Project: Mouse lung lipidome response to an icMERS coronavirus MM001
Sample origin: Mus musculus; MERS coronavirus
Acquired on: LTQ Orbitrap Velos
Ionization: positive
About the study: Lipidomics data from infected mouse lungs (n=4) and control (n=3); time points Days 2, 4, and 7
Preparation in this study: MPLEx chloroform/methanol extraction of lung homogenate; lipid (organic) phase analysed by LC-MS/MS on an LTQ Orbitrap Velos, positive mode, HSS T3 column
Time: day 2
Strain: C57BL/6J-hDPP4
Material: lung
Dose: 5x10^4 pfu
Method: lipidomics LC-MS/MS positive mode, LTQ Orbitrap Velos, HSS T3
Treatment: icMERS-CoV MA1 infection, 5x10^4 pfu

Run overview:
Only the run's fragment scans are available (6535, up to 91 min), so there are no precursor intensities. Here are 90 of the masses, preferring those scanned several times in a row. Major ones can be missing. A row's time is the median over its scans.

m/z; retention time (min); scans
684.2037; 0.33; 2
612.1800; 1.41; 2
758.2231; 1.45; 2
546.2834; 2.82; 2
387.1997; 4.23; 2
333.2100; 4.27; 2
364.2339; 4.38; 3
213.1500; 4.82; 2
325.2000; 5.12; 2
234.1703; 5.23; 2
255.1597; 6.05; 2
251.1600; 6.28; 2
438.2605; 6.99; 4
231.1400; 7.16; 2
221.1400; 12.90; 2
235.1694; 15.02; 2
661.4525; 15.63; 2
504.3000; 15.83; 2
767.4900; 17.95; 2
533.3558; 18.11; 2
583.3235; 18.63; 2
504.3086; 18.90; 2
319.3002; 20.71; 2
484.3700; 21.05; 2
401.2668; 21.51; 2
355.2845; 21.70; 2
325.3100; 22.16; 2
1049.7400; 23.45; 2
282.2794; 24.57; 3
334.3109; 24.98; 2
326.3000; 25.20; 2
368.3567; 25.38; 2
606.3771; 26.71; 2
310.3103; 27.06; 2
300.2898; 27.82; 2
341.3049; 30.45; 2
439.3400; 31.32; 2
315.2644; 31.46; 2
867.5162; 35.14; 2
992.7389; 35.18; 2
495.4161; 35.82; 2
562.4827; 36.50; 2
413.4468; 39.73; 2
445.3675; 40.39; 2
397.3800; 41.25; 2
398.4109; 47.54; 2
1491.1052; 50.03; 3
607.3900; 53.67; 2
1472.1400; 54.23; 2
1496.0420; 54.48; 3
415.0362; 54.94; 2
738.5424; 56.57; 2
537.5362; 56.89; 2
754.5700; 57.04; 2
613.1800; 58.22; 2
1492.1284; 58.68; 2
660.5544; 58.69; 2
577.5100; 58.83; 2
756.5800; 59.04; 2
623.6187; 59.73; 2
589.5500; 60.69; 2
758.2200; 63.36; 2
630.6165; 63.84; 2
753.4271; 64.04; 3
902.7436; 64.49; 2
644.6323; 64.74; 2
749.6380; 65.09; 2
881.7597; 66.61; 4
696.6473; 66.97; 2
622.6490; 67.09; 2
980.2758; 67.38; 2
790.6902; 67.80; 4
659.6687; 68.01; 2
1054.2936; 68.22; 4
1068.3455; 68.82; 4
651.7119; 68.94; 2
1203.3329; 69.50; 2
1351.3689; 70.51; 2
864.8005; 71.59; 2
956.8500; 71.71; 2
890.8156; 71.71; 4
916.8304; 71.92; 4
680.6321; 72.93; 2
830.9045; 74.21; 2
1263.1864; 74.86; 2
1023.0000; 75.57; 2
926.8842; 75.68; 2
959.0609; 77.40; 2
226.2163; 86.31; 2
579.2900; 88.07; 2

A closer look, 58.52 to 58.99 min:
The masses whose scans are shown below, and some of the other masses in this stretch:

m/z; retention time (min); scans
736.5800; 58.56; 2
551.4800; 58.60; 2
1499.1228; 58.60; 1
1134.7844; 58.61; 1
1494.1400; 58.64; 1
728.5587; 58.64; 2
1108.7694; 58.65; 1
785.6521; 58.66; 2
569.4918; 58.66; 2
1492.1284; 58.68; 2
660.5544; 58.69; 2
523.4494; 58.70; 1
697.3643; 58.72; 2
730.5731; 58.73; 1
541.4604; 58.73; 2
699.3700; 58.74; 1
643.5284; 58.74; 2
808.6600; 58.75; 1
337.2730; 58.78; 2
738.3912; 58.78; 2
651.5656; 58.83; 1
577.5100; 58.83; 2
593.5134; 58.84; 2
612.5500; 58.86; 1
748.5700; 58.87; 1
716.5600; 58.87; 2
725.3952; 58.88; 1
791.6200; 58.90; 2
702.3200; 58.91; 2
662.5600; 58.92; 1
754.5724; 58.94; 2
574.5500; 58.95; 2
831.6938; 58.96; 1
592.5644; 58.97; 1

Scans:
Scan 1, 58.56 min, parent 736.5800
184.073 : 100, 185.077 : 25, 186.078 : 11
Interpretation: A weak lead: PC O-32:0;O, C40H82NO8P, [M+H]+. Confidence 0.83.
Fragment ions: 184.073: C5H15NO4P+

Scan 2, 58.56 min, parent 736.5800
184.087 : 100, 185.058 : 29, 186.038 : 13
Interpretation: A weak lead: PC O-32:0;O, C40H82NO8P, [M+H]+. A better scan would help confirm this. Confidence 0.77.
Fragment ions: 185.058: C5H14O5P+; 186.038: C7H8NO5+

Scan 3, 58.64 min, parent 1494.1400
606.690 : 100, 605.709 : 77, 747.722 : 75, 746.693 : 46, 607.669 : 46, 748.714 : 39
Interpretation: Tentative composition C80H164N2NaO16P2+. This ion alone may not settle the call. Much of the strong signal is not assigned to this ion.

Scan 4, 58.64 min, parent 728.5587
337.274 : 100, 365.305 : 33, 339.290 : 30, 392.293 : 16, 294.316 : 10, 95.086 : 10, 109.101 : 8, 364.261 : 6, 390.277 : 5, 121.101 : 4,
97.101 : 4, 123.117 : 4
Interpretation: Ion C41H79NO7P+, likely [M+H]+ of C41H78NO7P; structure open. Confidence 0.99. Class: Glycerophospholipids.
Fragment ions: 95.086: C7H11+; 97.101: C7H13+; 109.101: C8H13+; 121.101: C9H13+; 123.117: C9H15+; 294.316: C20H40N+; 337.274: C21H37O3+; 339.290: C21H39O3+; 365.305: C23H41O3+

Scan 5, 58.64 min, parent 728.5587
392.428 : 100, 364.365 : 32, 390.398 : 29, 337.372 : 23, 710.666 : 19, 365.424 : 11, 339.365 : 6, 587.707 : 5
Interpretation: Ion C41H79NO7P+, likely [M+H]+ of C41H78NO7P; structure open. Confidence 0.92. Class: Glycerophospholipids. A better scan would help confirm this.
Fragment ions: 339.365: C23H47O+; 392.428: C27H54N+

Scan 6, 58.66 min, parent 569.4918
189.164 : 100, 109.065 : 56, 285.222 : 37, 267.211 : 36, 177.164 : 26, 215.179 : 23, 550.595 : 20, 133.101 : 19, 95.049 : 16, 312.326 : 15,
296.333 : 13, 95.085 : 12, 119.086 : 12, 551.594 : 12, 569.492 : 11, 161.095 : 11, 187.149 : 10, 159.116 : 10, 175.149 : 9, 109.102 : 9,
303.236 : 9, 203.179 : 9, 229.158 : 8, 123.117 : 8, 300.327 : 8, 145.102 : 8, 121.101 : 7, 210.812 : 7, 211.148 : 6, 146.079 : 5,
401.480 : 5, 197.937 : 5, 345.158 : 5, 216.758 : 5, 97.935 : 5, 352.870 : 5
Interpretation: Low-mass fragments fit 145.102 C11H13+, 133.101 C10H13+, 123.117 C9H15+, 119.086 C9H11+, 109.102 C8H13+, 95.085 C7H11+. Formula candidates: C33H65N2O5+, score 0.11. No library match.

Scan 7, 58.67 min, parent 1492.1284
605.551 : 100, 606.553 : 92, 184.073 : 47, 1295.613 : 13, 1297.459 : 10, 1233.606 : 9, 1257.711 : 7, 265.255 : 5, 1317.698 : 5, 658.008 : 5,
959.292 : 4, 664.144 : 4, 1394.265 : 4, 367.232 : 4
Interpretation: Tentative composition C82H161N2O16P2+. This ion alone may not settle the call. Much of the strong signal is not assigned to this ion.

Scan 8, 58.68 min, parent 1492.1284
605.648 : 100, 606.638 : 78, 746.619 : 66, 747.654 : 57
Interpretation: Tentative composition C82H161N2O16P2+. This ion alone may not settle the call. Much of the strong signal is not assigned to this ion.

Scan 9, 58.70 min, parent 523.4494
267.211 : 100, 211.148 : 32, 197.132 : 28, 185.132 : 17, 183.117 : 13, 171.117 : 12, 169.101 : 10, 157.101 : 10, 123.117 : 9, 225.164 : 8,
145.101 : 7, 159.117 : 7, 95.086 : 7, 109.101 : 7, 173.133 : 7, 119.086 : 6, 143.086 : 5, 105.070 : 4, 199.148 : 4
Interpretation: Ion formula C36H59O2+; adduct and structure open. Confidence 0.96.
Possible structures (probability): CCCCCCCCCCCCCCCC(=O)OCC=C(C)C=CC=C(C)C#CC1=C(C)CCCC1(C)C as [M+H]+ (in silico) (0.07); CCCCCCCCCCCCCCCC(=O)OCC=C(C)C(O)C#CC(C)=CCC1=C(C)CCCC1(C)C as [M+H-H2O]+ (0.03); not listed (0.90)
Fragment ions: 95.086: C7H11+; 105.070: C8H9+; 109.101: C8H13+; 119.086: C9H11+; 123.117: C9H15+; 143.086: C11H11+; 145.101: C11H13+; 157.101: C12H13+; 159.117: C12H15+; 169.101: C13H13+; 171.117: C13H15+; 173.133: C13H17+; 183.117: C14H15+; 185.132: C14H17+; 197.132: C15H17+; 199.148: C15H19+; 211.148: C16H19+; 225.164: C17H21+; 267.211: C20H27+

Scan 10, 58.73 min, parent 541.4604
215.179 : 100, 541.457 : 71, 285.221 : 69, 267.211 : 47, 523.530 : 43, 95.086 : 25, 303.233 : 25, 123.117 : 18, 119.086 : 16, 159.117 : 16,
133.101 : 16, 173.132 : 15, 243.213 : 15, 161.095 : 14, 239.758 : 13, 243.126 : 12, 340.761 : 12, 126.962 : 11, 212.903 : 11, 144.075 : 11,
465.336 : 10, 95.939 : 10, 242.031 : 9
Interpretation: Ion formula C36H61O3+; adduct and structure open. Confidence 0.97.
Fragment ions: 95.086: C7H11+; 119.086: C9H11+; 123.117: C9H15+; 133.101: C10H13+; 159.117: C12H15+; 161.095: C11H13O+; 173.132: C13H17+; 215.179: C16H23+; 243.213: C18H27+; 267.211: C20H27+; 285.221: C20H29O+; 303.233: C20H31O2+; 541.457: C36H61O3+ (precursor)

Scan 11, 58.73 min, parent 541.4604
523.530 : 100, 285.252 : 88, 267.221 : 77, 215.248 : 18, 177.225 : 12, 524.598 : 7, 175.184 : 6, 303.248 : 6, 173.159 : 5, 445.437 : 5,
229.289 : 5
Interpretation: Ion formula C36H61O3+; adduct and structure open. A better scan would help confirm this.

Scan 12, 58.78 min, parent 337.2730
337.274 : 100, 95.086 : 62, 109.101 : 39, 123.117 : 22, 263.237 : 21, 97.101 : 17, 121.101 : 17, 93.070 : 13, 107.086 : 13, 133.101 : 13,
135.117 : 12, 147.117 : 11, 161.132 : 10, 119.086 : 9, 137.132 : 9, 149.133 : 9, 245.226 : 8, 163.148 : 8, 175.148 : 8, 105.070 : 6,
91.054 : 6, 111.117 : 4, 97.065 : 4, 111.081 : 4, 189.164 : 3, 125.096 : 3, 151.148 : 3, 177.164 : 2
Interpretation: Ion formula C21H37O3+; adduct and structure open. Possibly formed in the source. Confidence 1.00.
Fragment ions: 91.054: C7H7+; 93.070: C7H9+; 95.086: C7H11+; 97.065: C6H9O+; 97.101: C7H13+; 105.070: C8H9+; 107.086: C8H11+; 109.101: C8H13+; 111.081: C7H11O+; 111.117: C8H15+; 119.086: C9H11+; 121.101: C9H13+; 123.117: C9H15+; 125.096: C8H13O+; 133.101: C10H13+; 135.117: C10H15+; 137.132: C10H17+; 147.117: C11H15+; 149.133: C11H17+; 151.148: C11H19+; 161.132: C12H17+; 163.148: C12H19+; 175.148: C13H19+; 177.164: C13H21+; 189.164: C14H21+; 245.226: C18H29+ loss of C3H8O3; 263.237: C18H31O+ loss of C3H6O2; 337.274: C21H37O3+ (precursor)

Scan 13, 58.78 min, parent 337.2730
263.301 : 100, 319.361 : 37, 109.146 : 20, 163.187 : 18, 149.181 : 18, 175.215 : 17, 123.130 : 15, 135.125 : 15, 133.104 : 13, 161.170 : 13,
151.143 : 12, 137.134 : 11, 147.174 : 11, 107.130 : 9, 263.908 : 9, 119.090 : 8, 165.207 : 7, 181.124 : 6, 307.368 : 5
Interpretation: Tentative composition C21H37O3+. Possibly formed in the source. Much of the strong signal is not assigned to this ion.

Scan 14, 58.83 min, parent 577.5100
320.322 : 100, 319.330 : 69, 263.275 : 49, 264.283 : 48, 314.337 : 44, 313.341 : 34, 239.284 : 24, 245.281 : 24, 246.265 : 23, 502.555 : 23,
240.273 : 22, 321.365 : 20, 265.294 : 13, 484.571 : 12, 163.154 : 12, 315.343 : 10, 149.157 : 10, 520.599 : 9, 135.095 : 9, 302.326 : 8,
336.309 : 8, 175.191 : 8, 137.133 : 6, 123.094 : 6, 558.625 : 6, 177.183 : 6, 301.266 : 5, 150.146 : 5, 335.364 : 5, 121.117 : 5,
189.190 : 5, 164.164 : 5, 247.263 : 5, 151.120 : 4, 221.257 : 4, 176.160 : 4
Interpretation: Low-mass fragments fit 163.154 C6H19N4O+, 137.133 C10H17+. Formula: undetermined. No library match.

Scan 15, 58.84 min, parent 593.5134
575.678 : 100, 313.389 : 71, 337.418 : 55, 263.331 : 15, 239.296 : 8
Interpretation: Ion formula C37H69O5+; adduct and structure open. A better scan would help confirm this. Much of the strong signal is not assigned to this ion.

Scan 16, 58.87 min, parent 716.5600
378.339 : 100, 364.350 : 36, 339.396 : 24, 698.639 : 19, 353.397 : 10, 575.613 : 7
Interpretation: Ion C40H79NO7P+, likely [M+H]+ of C40H78NO7P; structure open. Confidence 0.93. Class: Glycerophospholipids. A better scan would help confirm this.
Fragment ions: 339.396: C24H51+; 378.339: C24H44NO2+

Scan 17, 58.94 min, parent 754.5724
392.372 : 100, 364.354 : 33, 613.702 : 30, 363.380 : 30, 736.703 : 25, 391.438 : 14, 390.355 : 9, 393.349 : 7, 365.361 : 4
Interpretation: Ion formula C43H81NO7P+; adduct and structure open. A better scan would help confirm this. Much of the strong signal is not assigned to this ion.

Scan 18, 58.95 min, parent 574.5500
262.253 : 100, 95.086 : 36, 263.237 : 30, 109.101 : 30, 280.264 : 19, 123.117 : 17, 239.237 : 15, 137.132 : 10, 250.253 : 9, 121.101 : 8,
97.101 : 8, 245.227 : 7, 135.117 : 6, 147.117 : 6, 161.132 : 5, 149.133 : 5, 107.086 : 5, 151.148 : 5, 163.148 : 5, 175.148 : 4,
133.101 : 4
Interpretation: Low-mass fragments fit 149.133 C11H17+, 147.117 C11H15+, 137.132 C10H17+, 135.117 C10H15+, 123.117 C9H15+, 121.101 C9H13+, 109.101 C8H13+, 107.086 C8H11+, 97.101 C7H13+, 95.086 C7H11+. Formula: undetermined. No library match.

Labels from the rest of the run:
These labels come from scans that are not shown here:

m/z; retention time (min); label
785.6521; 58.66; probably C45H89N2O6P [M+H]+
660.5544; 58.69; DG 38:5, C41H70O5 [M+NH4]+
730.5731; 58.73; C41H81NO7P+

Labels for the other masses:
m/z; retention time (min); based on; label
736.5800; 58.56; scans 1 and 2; tentatively PC O-32:0;O, C40H82NO8P [M+H]+
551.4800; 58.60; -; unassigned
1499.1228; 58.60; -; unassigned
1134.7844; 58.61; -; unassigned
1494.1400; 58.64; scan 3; tentatively C80H164N2NaO16P2+ (the spectrum may be mixed)
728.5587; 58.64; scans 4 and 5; probably C41H78NO7P [M+H]+
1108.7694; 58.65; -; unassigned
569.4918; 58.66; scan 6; unassigned
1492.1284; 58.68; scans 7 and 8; tentatively C82H161N2O16P2+ (the spectrum may be mixed)
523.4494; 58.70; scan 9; C36H59O2+
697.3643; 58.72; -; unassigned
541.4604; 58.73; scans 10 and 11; C36H61O3+
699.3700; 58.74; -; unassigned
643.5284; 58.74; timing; probably [M+H]+ of the molecule that gives 660.5544 (DG 38:5)
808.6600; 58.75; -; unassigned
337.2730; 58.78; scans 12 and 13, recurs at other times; C21H37O3+ (perhaps background, or a peak's tail)
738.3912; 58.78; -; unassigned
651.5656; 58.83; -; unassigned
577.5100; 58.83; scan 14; unassigned
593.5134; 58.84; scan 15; probably C37H69O5+ (the spectrum may be mixed)
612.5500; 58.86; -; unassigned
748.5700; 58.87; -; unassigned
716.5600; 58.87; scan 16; probably C40H78NO7P [M+H]+
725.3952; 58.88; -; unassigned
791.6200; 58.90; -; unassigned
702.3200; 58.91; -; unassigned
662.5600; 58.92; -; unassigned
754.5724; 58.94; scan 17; probably C43H81NO7P+ (the spectrum may be mixed)
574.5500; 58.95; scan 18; unassigned
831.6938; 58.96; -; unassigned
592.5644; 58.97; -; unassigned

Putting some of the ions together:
- At 58.69 min, 2 masses probably come from one molecule, DG 38:5 (C41H70O5): 660.5544 [M+NH4]+ and 643.5284 [M+H]+.